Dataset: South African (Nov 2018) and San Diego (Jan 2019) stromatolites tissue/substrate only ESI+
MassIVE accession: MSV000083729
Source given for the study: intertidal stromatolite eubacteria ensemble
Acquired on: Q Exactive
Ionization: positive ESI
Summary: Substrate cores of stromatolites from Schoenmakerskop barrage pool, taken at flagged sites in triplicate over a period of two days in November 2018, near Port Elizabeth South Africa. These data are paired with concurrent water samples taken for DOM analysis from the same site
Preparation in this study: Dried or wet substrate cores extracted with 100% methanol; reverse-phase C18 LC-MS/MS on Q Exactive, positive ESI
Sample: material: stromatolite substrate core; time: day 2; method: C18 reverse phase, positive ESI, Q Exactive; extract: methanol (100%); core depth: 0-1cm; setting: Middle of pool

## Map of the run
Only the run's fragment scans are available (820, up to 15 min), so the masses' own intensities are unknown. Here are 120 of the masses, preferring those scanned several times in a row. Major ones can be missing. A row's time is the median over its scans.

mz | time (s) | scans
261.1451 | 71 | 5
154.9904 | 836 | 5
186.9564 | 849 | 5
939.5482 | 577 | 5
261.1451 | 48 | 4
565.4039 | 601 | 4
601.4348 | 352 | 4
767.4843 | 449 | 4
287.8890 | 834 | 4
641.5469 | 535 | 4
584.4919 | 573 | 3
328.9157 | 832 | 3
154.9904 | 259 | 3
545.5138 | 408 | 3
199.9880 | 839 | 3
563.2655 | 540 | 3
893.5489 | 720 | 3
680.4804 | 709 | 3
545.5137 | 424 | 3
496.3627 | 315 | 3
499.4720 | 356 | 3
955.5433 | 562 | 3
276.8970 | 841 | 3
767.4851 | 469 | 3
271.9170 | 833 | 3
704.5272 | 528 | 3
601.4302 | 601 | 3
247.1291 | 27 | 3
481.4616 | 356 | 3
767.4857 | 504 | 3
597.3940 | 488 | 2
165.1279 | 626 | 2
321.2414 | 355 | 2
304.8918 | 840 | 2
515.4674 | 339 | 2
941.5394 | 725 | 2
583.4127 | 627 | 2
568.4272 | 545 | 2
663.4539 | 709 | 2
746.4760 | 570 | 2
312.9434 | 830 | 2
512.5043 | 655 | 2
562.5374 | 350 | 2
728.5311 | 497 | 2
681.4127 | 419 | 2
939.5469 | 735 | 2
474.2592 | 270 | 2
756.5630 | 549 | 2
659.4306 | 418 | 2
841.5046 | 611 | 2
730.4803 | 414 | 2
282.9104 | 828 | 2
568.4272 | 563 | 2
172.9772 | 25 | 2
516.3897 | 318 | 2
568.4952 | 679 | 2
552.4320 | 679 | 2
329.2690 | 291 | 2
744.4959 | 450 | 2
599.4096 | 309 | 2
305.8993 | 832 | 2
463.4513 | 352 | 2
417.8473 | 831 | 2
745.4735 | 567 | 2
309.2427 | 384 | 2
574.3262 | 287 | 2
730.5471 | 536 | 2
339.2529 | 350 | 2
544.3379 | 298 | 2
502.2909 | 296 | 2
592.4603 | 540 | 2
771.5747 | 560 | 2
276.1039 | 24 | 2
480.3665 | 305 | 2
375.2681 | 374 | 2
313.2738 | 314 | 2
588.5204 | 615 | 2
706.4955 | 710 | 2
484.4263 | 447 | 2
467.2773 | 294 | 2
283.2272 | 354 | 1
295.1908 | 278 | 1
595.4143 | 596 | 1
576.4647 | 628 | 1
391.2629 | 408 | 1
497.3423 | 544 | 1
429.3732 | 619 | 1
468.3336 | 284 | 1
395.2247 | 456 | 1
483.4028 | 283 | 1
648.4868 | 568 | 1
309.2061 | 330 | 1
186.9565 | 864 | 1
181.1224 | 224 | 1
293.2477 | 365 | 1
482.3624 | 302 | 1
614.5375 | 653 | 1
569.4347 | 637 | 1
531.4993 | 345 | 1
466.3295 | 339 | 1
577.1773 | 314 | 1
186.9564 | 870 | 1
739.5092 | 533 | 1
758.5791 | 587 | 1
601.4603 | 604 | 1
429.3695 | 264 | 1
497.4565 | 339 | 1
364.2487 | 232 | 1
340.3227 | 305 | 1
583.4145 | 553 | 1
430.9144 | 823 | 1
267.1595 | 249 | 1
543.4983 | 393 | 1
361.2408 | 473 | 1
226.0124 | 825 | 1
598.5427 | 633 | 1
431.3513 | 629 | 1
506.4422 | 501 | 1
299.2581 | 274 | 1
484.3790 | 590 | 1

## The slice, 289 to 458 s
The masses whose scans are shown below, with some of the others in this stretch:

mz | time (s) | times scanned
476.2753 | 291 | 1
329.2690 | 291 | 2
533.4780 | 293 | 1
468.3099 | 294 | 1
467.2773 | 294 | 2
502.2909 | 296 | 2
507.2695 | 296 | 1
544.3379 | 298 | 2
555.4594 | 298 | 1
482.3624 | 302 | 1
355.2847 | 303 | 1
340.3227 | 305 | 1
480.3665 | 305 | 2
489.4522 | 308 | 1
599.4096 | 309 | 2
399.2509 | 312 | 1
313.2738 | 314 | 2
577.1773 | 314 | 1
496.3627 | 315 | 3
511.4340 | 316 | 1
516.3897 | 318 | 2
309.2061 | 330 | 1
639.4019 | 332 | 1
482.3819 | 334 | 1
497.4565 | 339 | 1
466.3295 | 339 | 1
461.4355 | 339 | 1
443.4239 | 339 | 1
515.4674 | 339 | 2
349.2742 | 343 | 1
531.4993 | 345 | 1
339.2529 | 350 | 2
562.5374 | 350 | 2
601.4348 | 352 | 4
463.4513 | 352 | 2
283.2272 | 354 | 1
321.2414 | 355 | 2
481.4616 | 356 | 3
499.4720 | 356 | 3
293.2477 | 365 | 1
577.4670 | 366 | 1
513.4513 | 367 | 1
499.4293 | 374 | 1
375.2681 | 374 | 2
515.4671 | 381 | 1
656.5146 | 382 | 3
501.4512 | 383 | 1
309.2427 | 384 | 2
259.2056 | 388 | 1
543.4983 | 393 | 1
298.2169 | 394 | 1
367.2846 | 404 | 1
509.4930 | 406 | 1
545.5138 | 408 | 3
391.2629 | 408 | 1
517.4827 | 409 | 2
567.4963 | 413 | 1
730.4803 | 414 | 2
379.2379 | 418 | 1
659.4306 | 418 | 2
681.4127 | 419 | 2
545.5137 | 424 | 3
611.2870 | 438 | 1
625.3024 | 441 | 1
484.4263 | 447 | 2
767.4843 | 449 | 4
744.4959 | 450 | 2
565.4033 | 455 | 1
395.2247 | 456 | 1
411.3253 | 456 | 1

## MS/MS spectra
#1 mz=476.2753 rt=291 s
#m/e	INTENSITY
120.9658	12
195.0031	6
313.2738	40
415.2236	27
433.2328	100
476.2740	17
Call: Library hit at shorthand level: LPE 16:0 | C21H44NO7P | [M+Na]+. (lysophosphatidylethanolamine).
Annotated peaks:
  195.0031 = C3H9NaO6P+
  313.2738 = C19H37O3+
  415.2236 = C19H37NaO6P+ (loss of C2H7NO)
  433.2328 = C19H39NaO7P+ (loss of C2H5N)
  476.2740 = precursor

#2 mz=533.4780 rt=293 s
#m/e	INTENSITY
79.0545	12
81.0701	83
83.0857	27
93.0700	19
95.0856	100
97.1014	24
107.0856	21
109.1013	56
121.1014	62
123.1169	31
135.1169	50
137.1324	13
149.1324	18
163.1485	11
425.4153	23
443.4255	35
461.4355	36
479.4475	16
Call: Ion C31H65O6+, likely [M+H]+ of C31H64O6; structure open. Confidence 0.81.
Annotated peaks:
  79.0545 = C6H7+
  81.0701 = C6H9+
  83.0857 = C6H11+
  93.0700 = C7H9+
  95.0856 = C7H11+
  97.1014 = C7H13+
  107.0856 = C8H11+
  109.1013 = C8H13+
  121.1014 = C9H13+
  123.1169 = C9H15+
  135.1169 = C10H15+
  137.1324 = C10H17+
  149.1324 = C11H17+
  163.1485 = C12H19+
  443.4255 = C31H55O+
  461.4355 = C31H57O2+
  479.4475 = C31H59O3+ (loss of 3 H2O)

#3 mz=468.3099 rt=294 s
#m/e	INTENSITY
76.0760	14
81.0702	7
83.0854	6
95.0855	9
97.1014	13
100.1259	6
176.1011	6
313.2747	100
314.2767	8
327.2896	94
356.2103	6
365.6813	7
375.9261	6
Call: Fragments are those of a lysophosphatidylethanolamine. Mass fits LPE 17:0, C22H46NO7P, as [M+H]+.
Annotated peaks:
  76.0760 = C3H10NO+
  81.0702 = C6H9+
  83.0854 = C6H11+
  95.0855 = C7H11+
  97.1014 = C7H13+
  313.2747 = C19H37O3+
  327.2896 = C20H39O3+

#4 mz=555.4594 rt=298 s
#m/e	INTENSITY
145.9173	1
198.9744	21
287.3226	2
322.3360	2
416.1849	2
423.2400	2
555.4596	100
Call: Ion formula probably C31H64NaO6+. Another ion of the same compound would help confirm this.

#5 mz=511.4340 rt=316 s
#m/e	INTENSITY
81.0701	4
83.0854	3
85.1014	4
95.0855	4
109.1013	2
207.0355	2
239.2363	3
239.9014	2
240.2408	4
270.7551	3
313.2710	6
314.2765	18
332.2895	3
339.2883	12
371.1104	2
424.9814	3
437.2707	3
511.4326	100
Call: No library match. No formula scored well. Fragments with one fitting formula: 109.1013 C8H13+, 95.0855 C7H11+, 85.1014 C6H13+, 83.0854 C6H11+, 81.0701 C6H9+.

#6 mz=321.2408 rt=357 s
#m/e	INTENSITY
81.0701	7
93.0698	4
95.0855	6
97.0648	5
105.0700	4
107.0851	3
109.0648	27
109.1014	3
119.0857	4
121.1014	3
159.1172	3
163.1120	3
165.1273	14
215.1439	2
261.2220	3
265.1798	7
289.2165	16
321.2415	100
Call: Ion C20H33O3+, likely [M+H]+ of C20H32O3; structure open. Confidence 0.81.
Annotated peaks:
  81.0701 = C6H9+
  93.0698 = C7H9+
  95.0855 = C7H11+
  97.0648 = C6H9O+
  105.0700 = C8H9+
  107.0851 = C8H11+
  109.0648 = C7H9O+
  109.1014 = C8H13+
  119.0857 = C9H11+
  121.1014 = C9H13+
  159.1172 = C12H15+
  163.1120 = C11H15O+
  165.1273 = C11H17O+
  261.2220 = C18H29O+ (loss of C2H4O2)
  265.1798 = C16H25O3+ (loss of C4H8)
  289.2165 = C19H29O2+ (loss of CH4O)
  321.2415 = precursor

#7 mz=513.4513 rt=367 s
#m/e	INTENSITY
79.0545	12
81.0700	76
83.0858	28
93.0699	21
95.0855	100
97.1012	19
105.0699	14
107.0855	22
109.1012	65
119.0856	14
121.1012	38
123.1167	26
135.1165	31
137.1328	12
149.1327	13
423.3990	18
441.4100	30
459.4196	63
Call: Ion C31H61O5+, likely [M+H]+ of C31H60O5; structure open. Confidence 0.84.
Annotated peaks:
  79.0545 = C6H7+
  81.0700 = C6H9+
  83.0858 = C6H11+
  93.0699 = C7H9+
  95.0855 = C7H11+
  97.1012 = C7H13+
  105.0699 = C8H9+
  107.0855 = C8H11+
  109.1012 = C8H13+
  119.0856 = C9H11+
  121.1012 = C9H13+
  123.1167 = C9H15+
  135.1165 = C10H15+
  137.1328 = C10H17+
  149.1327 = C11H17+
  423.3990 = C31H51+
  441.4100 = C31H53O+
  459.4196 = C31H55O2+ (loss of 3 H2O)

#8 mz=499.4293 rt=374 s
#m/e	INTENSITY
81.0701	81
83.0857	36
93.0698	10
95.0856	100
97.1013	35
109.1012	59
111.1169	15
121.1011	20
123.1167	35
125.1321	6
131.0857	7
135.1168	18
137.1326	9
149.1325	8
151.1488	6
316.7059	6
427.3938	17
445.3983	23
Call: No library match. Formula candidates: C37H55+, score 0.41. Precursor loses 3 H2O to 445.3983. Fragments with one fitting formula: 151.1488 C11H19+, 149.1325 C11H17+, 137.1326 C10H17+, 135.1168 C10H15+, 131.0857 C10H11+, 125.1321 C9H17+, 123.1167 C9H15+, 121.1011 C9H13+, 111.1169 C8H15+, 109.1012 C8H13+, 97.1013 C7H13+, 95.0856 C7H11+, 93.0698 C7H9+, 83.0857 C6H11+, 81.0701 C6H9+.

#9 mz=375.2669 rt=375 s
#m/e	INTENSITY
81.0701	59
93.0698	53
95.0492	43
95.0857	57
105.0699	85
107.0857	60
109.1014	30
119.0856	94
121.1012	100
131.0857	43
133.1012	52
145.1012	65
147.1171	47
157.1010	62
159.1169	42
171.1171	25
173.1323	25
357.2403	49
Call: Ion formula probably C27H35O+. Confidence 0.74.
Possible structures (probability):
  0.13 3-hydroxy-10'-apo-alpha-carotenal, CC(C=CC=O)=CC=CC=C(C)C=CC=C(C)C=CC1C(C)=CC(O)CC1(C)C as [M+H-H2O]+
  0.09 CC(C=CC=O)=CC=CC=C(C)C=CC=C(C)C=CC1C(C)=CC=CC1(C)C as [M+H]+ (in silico)
  0.78 other
Annotated peaks:
  81.0701 = C6H9+
  93.0698 = C7H9+
  95.0492 = C6H7O+
  95.0857 = C7H11+
  105.0699 = C8H9+
  107.0857 = C8H11+
  109.1014 = C8H13+
  119.0856 = C9H11+
  121.1012 = C9H13+
  131.0857 = C10H11+
  133.1012 = C10H13+
  145.1012 = C11H13+
  147.1171 = C11H15+
  157.1010 = C12H13+
  159.1169 = C12H15+
  171.1171 = C13H15+
  173.1323 = C13H17+

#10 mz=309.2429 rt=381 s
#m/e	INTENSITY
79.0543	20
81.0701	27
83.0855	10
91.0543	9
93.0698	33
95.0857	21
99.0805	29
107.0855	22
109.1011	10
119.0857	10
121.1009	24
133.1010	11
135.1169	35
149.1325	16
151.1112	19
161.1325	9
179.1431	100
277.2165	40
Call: Tentatively the lipid FA 18:3;O methyl ester (C19H32O3, [M+H]+). Confidence 0.63.
Annotated peaks:
  79.0543 = C6H7+
  81.0701 = C6H9+
  83.0855 = C6H11+
  91.0543 = C7H7+
  93.0698 = C7H9+
  95.0857 = C7H11+
  99.0805 = C6H11O+
  107.0855 = C8H11+
  109.1011 = C8H13+
  119.0857 = C9H11+
  121.1009 = C9H13+
  133.1010 = C10H13+
  135.1169 = C10H15+
  149.1325 = C11H17+
  151.1112 = C10H15O+
  161.1325 = C12H17+
  179.1431 = C12H19O+
  277.2165 = C18H29O2+ (loss of CH4O)

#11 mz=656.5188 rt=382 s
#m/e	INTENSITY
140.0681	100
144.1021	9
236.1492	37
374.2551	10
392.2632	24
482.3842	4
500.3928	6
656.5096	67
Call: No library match. Formula candidates: C34H71N3NaO7+, score 0.11. Fragments with one fitting formula: 144.1021 C7H14NO2+.

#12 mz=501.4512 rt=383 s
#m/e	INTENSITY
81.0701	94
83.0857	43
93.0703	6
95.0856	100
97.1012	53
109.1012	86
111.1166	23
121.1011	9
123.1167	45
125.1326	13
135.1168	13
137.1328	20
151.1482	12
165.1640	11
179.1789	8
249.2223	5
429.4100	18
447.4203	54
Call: Ion C30H61O5+, likely [M+H]+ of C30H60O5; structure open. Confidence 0.98.
Possible structures for C30H60O5 [M+H]+ (probability):
  0.06 15,28,30-trihydroxytriacontanoic acid, O=C(O)CCCCCCCCCCCCCC(O)CCCCCCCCCCCCC(O)CCO
  0.04 2-[2,2,3,3-tetrakis(2-hydroxyethyl)cycloicosyl]ethanol, OCCC1CCCCCCCCCCCCCCCCCC(CCO)(CCO)C1(CCO)CCO
  0.90 other
Annotated peaks:
  81.0701 = C6H9+
  83.0857 = C6H11+
  93.0703 = C7H9+
  95.0856 = C7H11+
  97.1012 = C7H13+
  109.1012 = C8H13+
  111.1166 = C8H15+
  121.1011 = C9H13+
  123.1167 = C9H15+
  125.1326 = C9H17+
  135.1168 = C10H15+
  137.1328 = C10H17+
  151.1482 = C11H19+
  165.1640 = C12H21+
  179.1789 = C13H23+
  249.2223 = C17H29O+
  429.4100 = C30H53O+
  447.4203 = C30H55O2+ (loss of 3 H2O)

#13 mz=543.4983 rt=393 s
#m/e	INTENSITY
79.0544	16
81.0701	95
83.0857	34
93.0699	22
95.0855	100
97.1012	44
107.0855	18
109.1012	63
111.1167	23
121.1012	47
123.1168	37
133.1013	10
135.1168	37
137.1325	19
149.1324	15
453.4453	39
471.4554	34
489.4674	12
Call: Ion C33H67O5+, likely [M+H]+ of C33H66O5; structure open. Confidence 0.99.
Possible structures for C33H66O5 [M+H]+ (probability):
  0.20 2-[2,2,3,3-tetrakis(2-hydroxyethyl)cyclotricosyl]ethanol, OCCC1CCCCCCCCCCCCCCCCCCCCC(CCO)(CCO)C1(CCO)CCO
  0.10 cyclotritriacontane-1,1,2,2,3-pentol, OC1CCCCCCCCCCCCCCCCCCCCCCCCCCCCCCC(O)(O)C1(O)O
  0.07 [2,2,3,3-tetrakis(hydroxymethyl)cyclooctacosyl]methanol, OCC1CCCCCCCCCCCCCCCCCCCCCCCCCC(CO)(CO)C1(CO)CO
  0.63 other
Annotated peaks:
  79.0544 = C6H7+
  81.0701 = C6H9+
  83.0857 = C6H11+
  93.0699 = C7H9+
  95.0855 = C7H11+
  97.1012 = C7H13+
  107.0855 = C8H11+
  109.1012 = C8H13+
  111.1167 = C8H15+
  121.1012 = C9H13+
  123.1168 = C9H15+
  133.1013 = C10H13+
  135.1168 = C10H15+
  137.1325 = C10H17+
  149.1324 = C11H17+
  453.4453 = C33H57+
  471.4554 = C33H59O+
  489.4674 = C33H61O2+ (loss of 3 H2O)

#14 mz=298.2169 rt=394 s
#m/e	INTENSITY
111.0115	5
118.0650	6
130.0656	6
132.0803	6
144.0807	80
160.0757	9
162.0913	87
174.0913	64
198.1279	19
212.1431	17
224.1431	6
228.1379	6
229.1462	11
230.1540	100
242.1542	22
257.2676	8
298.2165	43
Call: Ion C20H28NO+, likely [M+H]+ of C20H27NO; structure open. Confidence 0.86.
Annotated peaks:
  118.0650 = C8H8N+
  130.0656 = C9H8N+
  132.0803 = C9H10N+
  144.0807 = C10H10N+
  160.0757 = C10H10NO+
  162.0913 = C10H12NO+
  174.0913 = C11H12NO+
  198.1279 = C14H16N+
  212.1431 = C15H18N+ (loss of C5H10O)
  224.1431 = C16H18N+ (loss of C4H10O)
  228.1379 = C15H18NO+ (loss of C5H10)
  229.1462 = C15H19NO+•
  230.1540 = C15H20NO+ (loss of C5H8)
  242.1542 = C16H20NO+ (loss of C4H8)
  298.2165 = precursor

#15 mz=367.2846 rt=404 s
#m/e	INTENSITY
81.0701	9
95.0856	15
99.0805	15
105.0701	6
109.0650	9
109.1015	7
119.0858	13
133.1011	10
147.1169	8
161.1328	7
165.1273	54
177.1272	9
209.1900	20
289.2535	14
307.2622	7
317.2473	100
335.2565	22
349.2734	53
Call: Ion formula C22H39O4+; adduct and structure open. Confidence 0.99.
Annotated peaks:
  81.0701 = C6H9+
  95.0856 = C7H11+
  99.0805 = C6H11O+
  105.0701 = C8H9+
  109.0650 = C7H9O+
  109.1015 = C8H13+
  119.0858 = C9H11+
  133.1011 = C10H13+
  147.1169 = C11H15+
  161.1328 = C12H17+
  165.1273 = C11H17O+
  177.1272 = C12H17O+
  209.1900 = C14H25O+
  289.2535 = C20H33O+ (loss of C2H6O3)
  307.2622 = C20H35O2+ (loss of C2H4O2)
  317.2473 = C21H33O2+
  349.2734 = C22H37O3+ (loss of H2O)

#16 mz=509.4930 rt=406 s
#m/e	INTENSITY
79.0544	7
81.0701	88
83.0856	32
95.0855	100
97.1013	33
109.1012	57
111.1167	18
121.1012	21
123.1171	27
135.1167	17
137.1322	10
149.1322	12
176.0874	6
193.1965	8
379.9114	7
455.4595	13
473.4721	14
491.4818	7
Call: Ion formula probably C33H65O3+. Confidence 0.61.
Annotated peaks:
  79.0544 = C6H7+
  81.0701 = C6H9+
  83.0856 = C6H11+
  95.0855 = C7H11+
  97.1013 = C7H13+
  109.1012 = C8H13+
  111.1167 = C8H15+
  121.1012 = C9H13+
  123.1171 = C9H15+
  135.1167 = C10H15+
  137.1322 = C10H17+
  149.1322 = C11H17+
  473.4721 = C33H61O+ (loss of 2 H2O)
  491.4818 = C33H63O2+ (loss of H2O)

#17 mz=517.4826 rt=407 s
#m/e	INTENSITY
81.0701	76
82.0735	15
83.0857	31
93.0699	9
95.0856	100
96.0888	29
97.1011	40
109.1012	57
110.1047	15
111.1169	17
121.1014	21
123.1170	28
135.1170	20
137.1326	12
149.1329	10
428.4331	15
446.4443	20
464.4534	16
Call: Ion formula probably C31H65O5+. Confidence 0.74.
Annotated peaks:
  81.0701 = C6H9+
  83.0857 = C6H11+
  93.0699 = C7H9+
  95.0856 = C7H11+
  97.1011 = C7H13+
  109.1012 = C8H13+
  111.1169 = C8H15+
  121.1014 = C9H13+
  123.1170 = C9H15+
  135.1170 = C10H15+
  137.1326 = C10H17+
  149.1329 = C11H17+

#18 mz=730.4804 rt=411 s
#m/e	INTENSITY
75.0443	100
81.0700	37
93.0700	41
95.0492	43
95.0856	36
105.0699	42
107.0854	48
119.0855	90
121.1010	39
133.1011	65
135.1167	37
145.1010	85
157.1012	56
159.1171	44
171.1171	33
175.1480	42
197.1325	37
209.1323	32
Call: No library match. Formula candidates: C42H69NO7P+, score 0.35. Fragments with one fitting formula: 171.1171 C13H15+, 159.1171 C12H15+, 157.1012 C12H13+, 145.1010 C11H13+, 135.1167 C10H15+, 133.1011 C10H13+, 121.1010 C9H13+, 119.0855 C9H11+, 107.0854 C8H11+, 105.0699 C8H9+, 95.0856 C7H11+, 95.0492 C6H7O+, 93.0700 C7H9+, 81.0700 C6H9+, 75.0443 C3H7O2+.

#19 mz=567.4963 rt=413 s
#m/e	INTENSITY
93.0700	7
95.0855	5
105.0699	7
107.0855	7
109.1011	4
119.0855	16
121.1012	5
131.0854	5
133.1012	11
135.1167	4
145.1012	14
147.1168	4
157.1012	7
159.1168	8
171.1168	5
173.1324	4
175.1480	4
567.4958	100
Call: Ion C33H68NaO5+, likely [M+Na]+ of C33H68O5; structure open. Another ion of the same compound would help confirm this. Confidence 0.91.
Annotated peaks:
  93.0700 = C7H9+
  95.0855 = C7H11+
  105.0699 = C8H9+
  107.0855 = C8H11+
  109.1011 = C8H13+
  119.0855 = C9H11+
  121.1012 = C9H13+
  131.0854 = C10H11+
  133.1012 = C10H13+
  135.1167 = C10H15+
  145.1012 = C11H13+
  147.1168 = C11H15+
  159.1168 = C12H15+
  173.1324 = C13H17+
  175.1480 = C13H19+
  567.4958 = precursor

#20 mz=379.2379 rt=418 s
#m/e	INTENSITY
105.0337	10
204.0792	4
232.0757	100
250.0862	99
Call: C24H27NO2, seen as [M+NH4]+; assigned to Octocrylene, CCCCC(CC)COC(=O)C(C#N)=C(c1ccccc1)c1ccccc1. Confidence 0.95. Class: Benzene and substituted derivatives.
Possible structures for C24H27NO2 [M+NH4]+ (probability):
  0.95 Octocrylene, CCCCC(CC)COC(=O)C(C#N)=C(c1ccccc1)c1ccccc1
  0.05 other
Annotated peaks:
  105.0337 = C7H5O+
  250.0862 = C16H12NO2+ (piece *OC(=O)C(C#N)=C(c1ccccc1)c1ccccc1)

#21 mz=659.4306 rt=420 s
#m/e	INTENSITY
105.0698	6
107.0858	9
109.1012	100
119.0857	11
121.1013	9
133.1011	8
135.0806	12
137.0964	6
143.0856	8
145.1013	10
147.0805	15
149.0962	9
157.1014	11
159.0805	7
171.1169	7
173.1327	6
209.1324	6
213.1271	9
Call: C42H58O6, seen as [M+H]+. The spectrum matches Fucoxanthin, CC(=O)OC1CC(C)(C)C(=C=CC(C)=CC=CC(C)=CC=CC=C(C)C=CC=C(C)C(=O)CC23OC2(C)CC(O)CC3(C)C)C(C)(O)C1 (MSI level 2). (Prenol lipids).
Annotated peaks:
  105.0698 = C8H9+
  107.0858 = C8H11+
  109.1012 = C8H13+
  119.0857 = C9H11+
  121.1013 = C9H13+
  133.1011 = C10H13+
  135.0806 = C9H11O+
  137.0964 = C9H13O+
  143.0856 = C11H11+
  145.1013 = C11H13+
  147.0805 = C10H11O+
  149.0962 = C10H13O+
  157.1014 = C12H13+
  159.0805 = C11H11O+
  171.1169 = C13H15+
  173.1327 = C13H17+
  209.1324 = C16H17+
  213.1271 = C15H17O+

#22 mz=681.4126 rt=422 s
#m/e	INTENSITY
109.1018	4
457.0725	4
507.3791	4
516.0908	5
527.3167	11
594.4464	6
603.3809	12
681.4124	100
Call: Elutes with scan 21, and together they fit one molecule, C42H58O6, as [M+H]+ there and [M+Na]+ here. So this ion is probably C42H58NaO6+.
Annotated peaks:
  109.1018 = C8H13+
  527.3167 = C35H43O4+
  603.3809 = C40H52NaO3+ (loss of C2H6O3)
  681.4124 = precursor

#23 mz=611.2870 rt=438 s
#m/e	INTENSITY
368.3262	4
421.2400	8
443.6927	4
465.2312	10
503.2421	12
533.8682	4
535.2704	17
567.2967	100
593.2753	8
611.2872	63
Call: Ion C35H39N4O6+, likely [M+H]+ of C35H38N4O6; structure open. Confidence 0.96. Class: Tetrapyrroles and derivatives.
Possible structures for C35H38N4O6 [M+H]+ (probability):
  0.19 CCC1c2cc3[nH]c4c(c3C)C(=O)C(C(=O)O)c4c3nc(cc4[nH]c(cc(n2)C1C)c(C(C)=O)c4C)C(C)C3CCC(=O)OC
  0.04 CCC1c2cc3[nH]c4c(c3C)C(=O)C(C(=O)OC)c4c3nc(cc4[nH]c(cc(n2)C1C)c(C(C)=O)c4C)C(C)C3CCC(=O)O
  0.77 other
Annotated peaks:
  421.2400 = C28H29N4+
  465.2312 = C34H29N2+
  503.2421 = C31H35O6+
  535.2704 = C33H35N4O3+ (loss of C2H4O3)
  567.2967 = C34H39N4O4+ (loss of CO2)
  593.2753 = C35H37N4O5+ (loss of H2O)
  611.2872 = precursor

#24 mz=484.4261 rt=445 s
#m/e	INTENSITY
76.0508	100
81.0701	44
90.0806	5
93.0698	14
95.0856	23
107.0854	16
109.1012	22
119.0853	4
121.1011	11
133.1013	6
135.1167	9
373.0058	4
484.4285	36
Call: Ion C31H54N3O+, likely [M+H]+ of C31H53N3O; structure open. Confidence 0.76. Class: Prenol lipids.
Annotated peaks:
  81.0701 = C6H9+
  93.0698 = C7H9+
  95.0856 = C7H11+
  107.0854 = C8H11+
  109.1012 = C8H13+
  119.0853 = C9H11+
  121.1011 = C9H13+
  133.1013 = C10H13+
  135.1167 = C10H15+
  484.4285 = precursor

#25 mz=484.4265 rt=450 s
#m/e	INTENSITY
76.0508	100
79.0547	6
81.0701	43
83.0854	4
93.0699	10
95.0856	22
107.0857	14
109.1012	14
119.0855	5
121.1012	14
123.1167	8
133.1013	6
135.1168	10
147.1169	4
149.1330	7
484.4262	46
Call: Ion C31H54N3O+, likely [M+H]+ of C31H53N3O; structure open. Confidence 0.75. Class: Prenol lipids.
Annotated peaks:
  79.0547 = C6H7+
  81.0701 = C6H9+
  83.0854 = C6H11+
  93.0699 = C7H9+
  95.0856 = C7H11+
  107.0857 = C8H11+
  109.1012 = C8H13+
  119.0855 = C9H11+
  121.1012 = C9H13+
  123.1167 = C9H15+
  133.1013 = C10H13+
  135.1168 = C10H15+
  147.1169 = C11H15+
  149.1330 = C11H17+
  484.4262 = precursor

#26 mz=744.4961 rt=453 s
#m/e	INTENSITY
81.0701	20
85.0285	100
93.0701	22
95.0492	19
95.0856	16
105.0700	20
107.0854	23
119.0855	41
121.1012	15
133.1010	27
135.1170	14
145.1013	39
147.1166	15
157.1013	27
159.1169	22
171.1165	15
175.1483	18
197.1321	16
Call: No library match. Formula candidates: C43H71NO7P+, score 0.38. Fragments with one fitting formula: 171.1165 C13H15+, 159.1169 C12H15+, 157.1013 C12H13+, 147.1166 C11H15+, 145.1013 C11H13+, 135.1170 C10H15+, 133.1010 C10H13+, 121.1012 C9H13+, 119.0855 C9H11+, 107.0854 C8H11+, 105.0700 C8H9+, 95.0856 C7H11+, 95.0492 C6H7O+, 93.0701 C7H9+, 85.0285 C4H5O2+, 81.0701 C6H9+.

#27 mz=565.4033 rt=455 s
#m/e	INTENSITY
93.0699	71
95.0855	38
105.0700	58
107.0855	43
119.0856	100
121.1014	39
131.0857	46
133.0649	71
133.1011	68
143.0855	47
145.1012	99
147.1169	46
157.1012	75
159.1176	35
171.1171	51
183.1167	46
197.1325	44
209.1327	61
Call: Ion formula C40H53O2+; adduct and structure open. Confidence 0.99. Class: Prenol lipids.
Possible structures for C40H52O2 [M+H]+ (probability):
  0.07 Alloxanthin, CC(C#CC1=C(C)CC(O)CC1(C)C)=CC=CC(C)=CC=CC=C(C)C=CC=C(C)C#CC1=C(C)CC(O)CC1(C)C
  0.03 CC(C#CC1=C(C)C=CCC1(C)C)=CC=CC(C)=CC=CC=C(C)C=CC=C(C)C=CC12OC(CC1(C)C)CC2(C)O (in silico)
  0.90 other
Annotated peaks:
  93.0699 = C7H9+
  95.0855 = C7H11+
  105.0700 = C8H9+
  107.0855 = C8H11+
  119.0856 = C9H11+
  121.1014 = C9H13+
  131.0857 = C10H11+
  133.0649 = C9H9O+
  133.1011 = C10H13+
  143.0855 = C11H11+
  145.1012 = C11H13+
  147.1169 = C11H15+
  157.1012 = C12H13+
  159.1176 = C12H15+
  171.1171 = C13H15+
  183.1167 = C14H15+
  197.1325 = C15H17+
  209.1327 = C16H17+

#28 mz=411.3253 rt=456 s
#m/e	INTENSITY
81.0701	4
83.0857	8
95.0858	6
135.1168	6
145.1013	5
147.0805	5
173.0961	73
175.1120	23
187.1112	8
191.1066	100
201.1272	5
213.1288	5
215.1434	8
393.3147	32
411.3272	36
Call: Ion formula C28H43O2+; adduct and structure open. Confidence 1.00. Class: Steroids and steroid derivatives.
Annotated peaks:
  81.0701 = C6H9+
  83.0857 = C6H11+
  95.0858 = C7H11+
  135.1168 = C10H15+
  145.1013 = C11H13+
  147.0805 = C10H11O+
  173.0961 = C12H13O+
  175.1120 = C12H15O+
  187.1112 = C13H15O+
  191.1066 = C12H15O2+
  201.1272 = C14H17O+
  215.1434 = C15H19O+
  393.3147 = C28H41O+ (loss of H2O)
  411.3272 = precursor

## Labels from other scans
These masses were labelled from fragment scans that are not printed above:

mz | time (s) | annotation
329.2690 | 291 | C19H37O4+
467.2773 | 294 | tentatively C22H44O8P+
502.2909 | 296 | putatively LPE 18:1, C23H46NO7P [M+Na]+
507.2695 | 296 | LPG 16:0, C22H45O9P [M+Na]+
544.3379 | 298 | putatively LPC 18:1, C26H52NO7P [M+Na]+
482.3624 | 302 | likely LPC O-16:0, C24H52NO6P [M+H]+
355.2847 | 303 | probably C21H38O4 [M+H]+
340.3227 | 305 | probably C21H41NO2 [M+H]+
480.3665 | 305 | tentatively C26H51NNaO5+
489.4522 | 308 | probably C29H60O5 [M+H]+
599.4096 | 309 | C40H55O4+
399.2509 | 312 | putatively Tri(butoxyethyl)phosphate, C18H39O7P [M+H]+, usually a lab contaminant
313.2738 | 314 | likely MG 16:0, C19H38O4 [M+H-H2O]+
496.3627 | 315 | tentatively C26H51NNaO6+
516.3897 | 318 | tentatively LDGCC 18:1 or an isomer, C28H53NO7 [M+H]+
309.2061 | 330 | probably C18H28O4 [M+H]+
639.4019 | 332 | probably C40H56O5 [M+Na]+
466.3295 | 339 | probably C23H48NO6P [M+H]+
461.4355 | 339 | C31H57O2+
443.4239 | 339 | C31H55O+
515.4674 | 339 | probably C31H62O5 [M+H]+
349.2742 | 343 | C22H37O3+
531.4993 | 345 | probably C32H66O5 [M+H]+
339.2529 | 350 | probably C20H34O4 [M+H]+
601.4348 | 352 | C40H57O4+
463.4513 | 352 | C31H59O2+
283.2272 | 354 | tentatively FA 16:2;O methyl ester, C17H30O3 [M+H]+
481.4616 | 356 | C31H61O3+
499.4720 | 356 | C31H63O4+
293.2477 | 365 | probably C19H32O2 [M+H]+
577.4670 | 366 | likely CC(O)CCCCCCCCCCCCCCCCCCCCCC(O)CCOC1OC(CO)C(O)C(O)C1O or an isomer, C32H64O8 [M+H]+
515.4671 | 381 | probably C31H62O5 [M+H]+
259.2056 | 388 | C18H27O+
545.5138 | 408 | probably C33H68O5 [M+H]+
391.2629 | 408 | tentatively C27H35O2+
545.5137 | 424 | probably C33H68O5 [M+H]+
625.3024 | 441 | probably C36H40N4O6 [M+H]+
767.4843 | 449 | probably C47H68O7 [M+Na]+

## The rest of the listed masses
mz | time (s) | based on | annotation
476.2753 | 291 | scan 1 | putatively LPE 16:0, C21H44NO7P [M+Na]+
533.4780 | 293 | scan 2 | probably C31H64O6 [M+H]+
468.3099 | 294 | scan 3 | LPE 17:0, C22H46NO7P [M+H]+
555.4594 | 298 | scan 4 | tentatively C31H64NaO6+
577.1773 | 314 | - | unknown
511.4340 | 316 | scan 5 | unknown
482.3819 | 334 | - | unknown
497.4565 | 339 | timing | probably [M+H-H2O]+ of the molecule that gives 515.4674 (C31H62O5)
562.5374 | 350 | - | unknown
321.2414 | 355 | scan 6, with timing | probably [M+H-H2O]+ of the molecule that gives 339.2529 (C20H34O4)
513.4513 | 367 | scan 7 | probably C31H60O5 [M+H]+
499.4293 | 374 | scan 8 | unknown
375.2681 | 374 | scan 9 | tentatively C27H35O+
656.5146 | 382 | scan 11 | unknown
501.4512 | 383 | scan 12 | probably C30H60O5 [M+H]+
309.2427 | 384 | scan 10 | tentatively FA 18:3;O methyl ester, C19H32O3 [M+H]+
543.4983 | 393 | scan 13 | probably C33H66O5 [M+H]+
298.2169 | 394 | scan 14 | probably C20H27NO [M+H]+
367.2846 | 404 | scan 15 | C22H39O4+
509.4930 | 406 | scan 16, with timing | probably [M+H-2H2O]+ of the molecule that gives 545.5138 (C33H68O5)
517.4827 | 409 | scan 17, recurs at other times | tentatively C31H65O5+ (perhaps background, or a peak's tail)
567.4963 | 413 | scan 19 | probably C33H68O5 [M+Na]+
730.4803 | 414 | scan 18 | unknown
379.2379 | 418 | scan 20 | Octocrylene, C24H27NO2 [M+NH4]+, usually a lab contaminant
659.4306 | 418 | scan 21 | putatively Fucoxanthin, C42H58O6 [M+H]+
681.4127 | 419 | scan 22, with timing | probably [M+Na]+ of the molecule that gives 659.4306 (putatively Fucoxanthin)
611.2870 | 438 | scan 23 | probably C35H38N4O6 [M+H]+
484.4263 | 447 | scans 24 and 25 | probably C31H53N3O [M+H]+
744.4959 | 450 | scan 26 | unknown
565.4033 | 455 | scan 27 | C40H53O2+
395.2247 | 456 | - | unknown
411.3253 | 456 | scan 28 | C28H43O2+

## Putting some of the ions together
- At 339 s, 2 masses probably come from one molecule, C31H62O5: 515.4674 [M+H]+ and 497.4565 [M+H-H2O]+.
- At 350 s, 2 masses probably come from one molecule, C20H34O4: 339.2529 [M+H]+ and 321.2414 [M+H-H2O]+.
- At 408 s, 2 masses probably come from one molecule, C33H68O5: 545.5138 [M+H]+ and 509.4930 [M+H-2H2O]+.
- At 418 s, 2 masses probably come from one molecule, putatively Fucoxanthin (C42H58O6): 659.4306 [M+H]+ and 681.4127 [M+Na]+.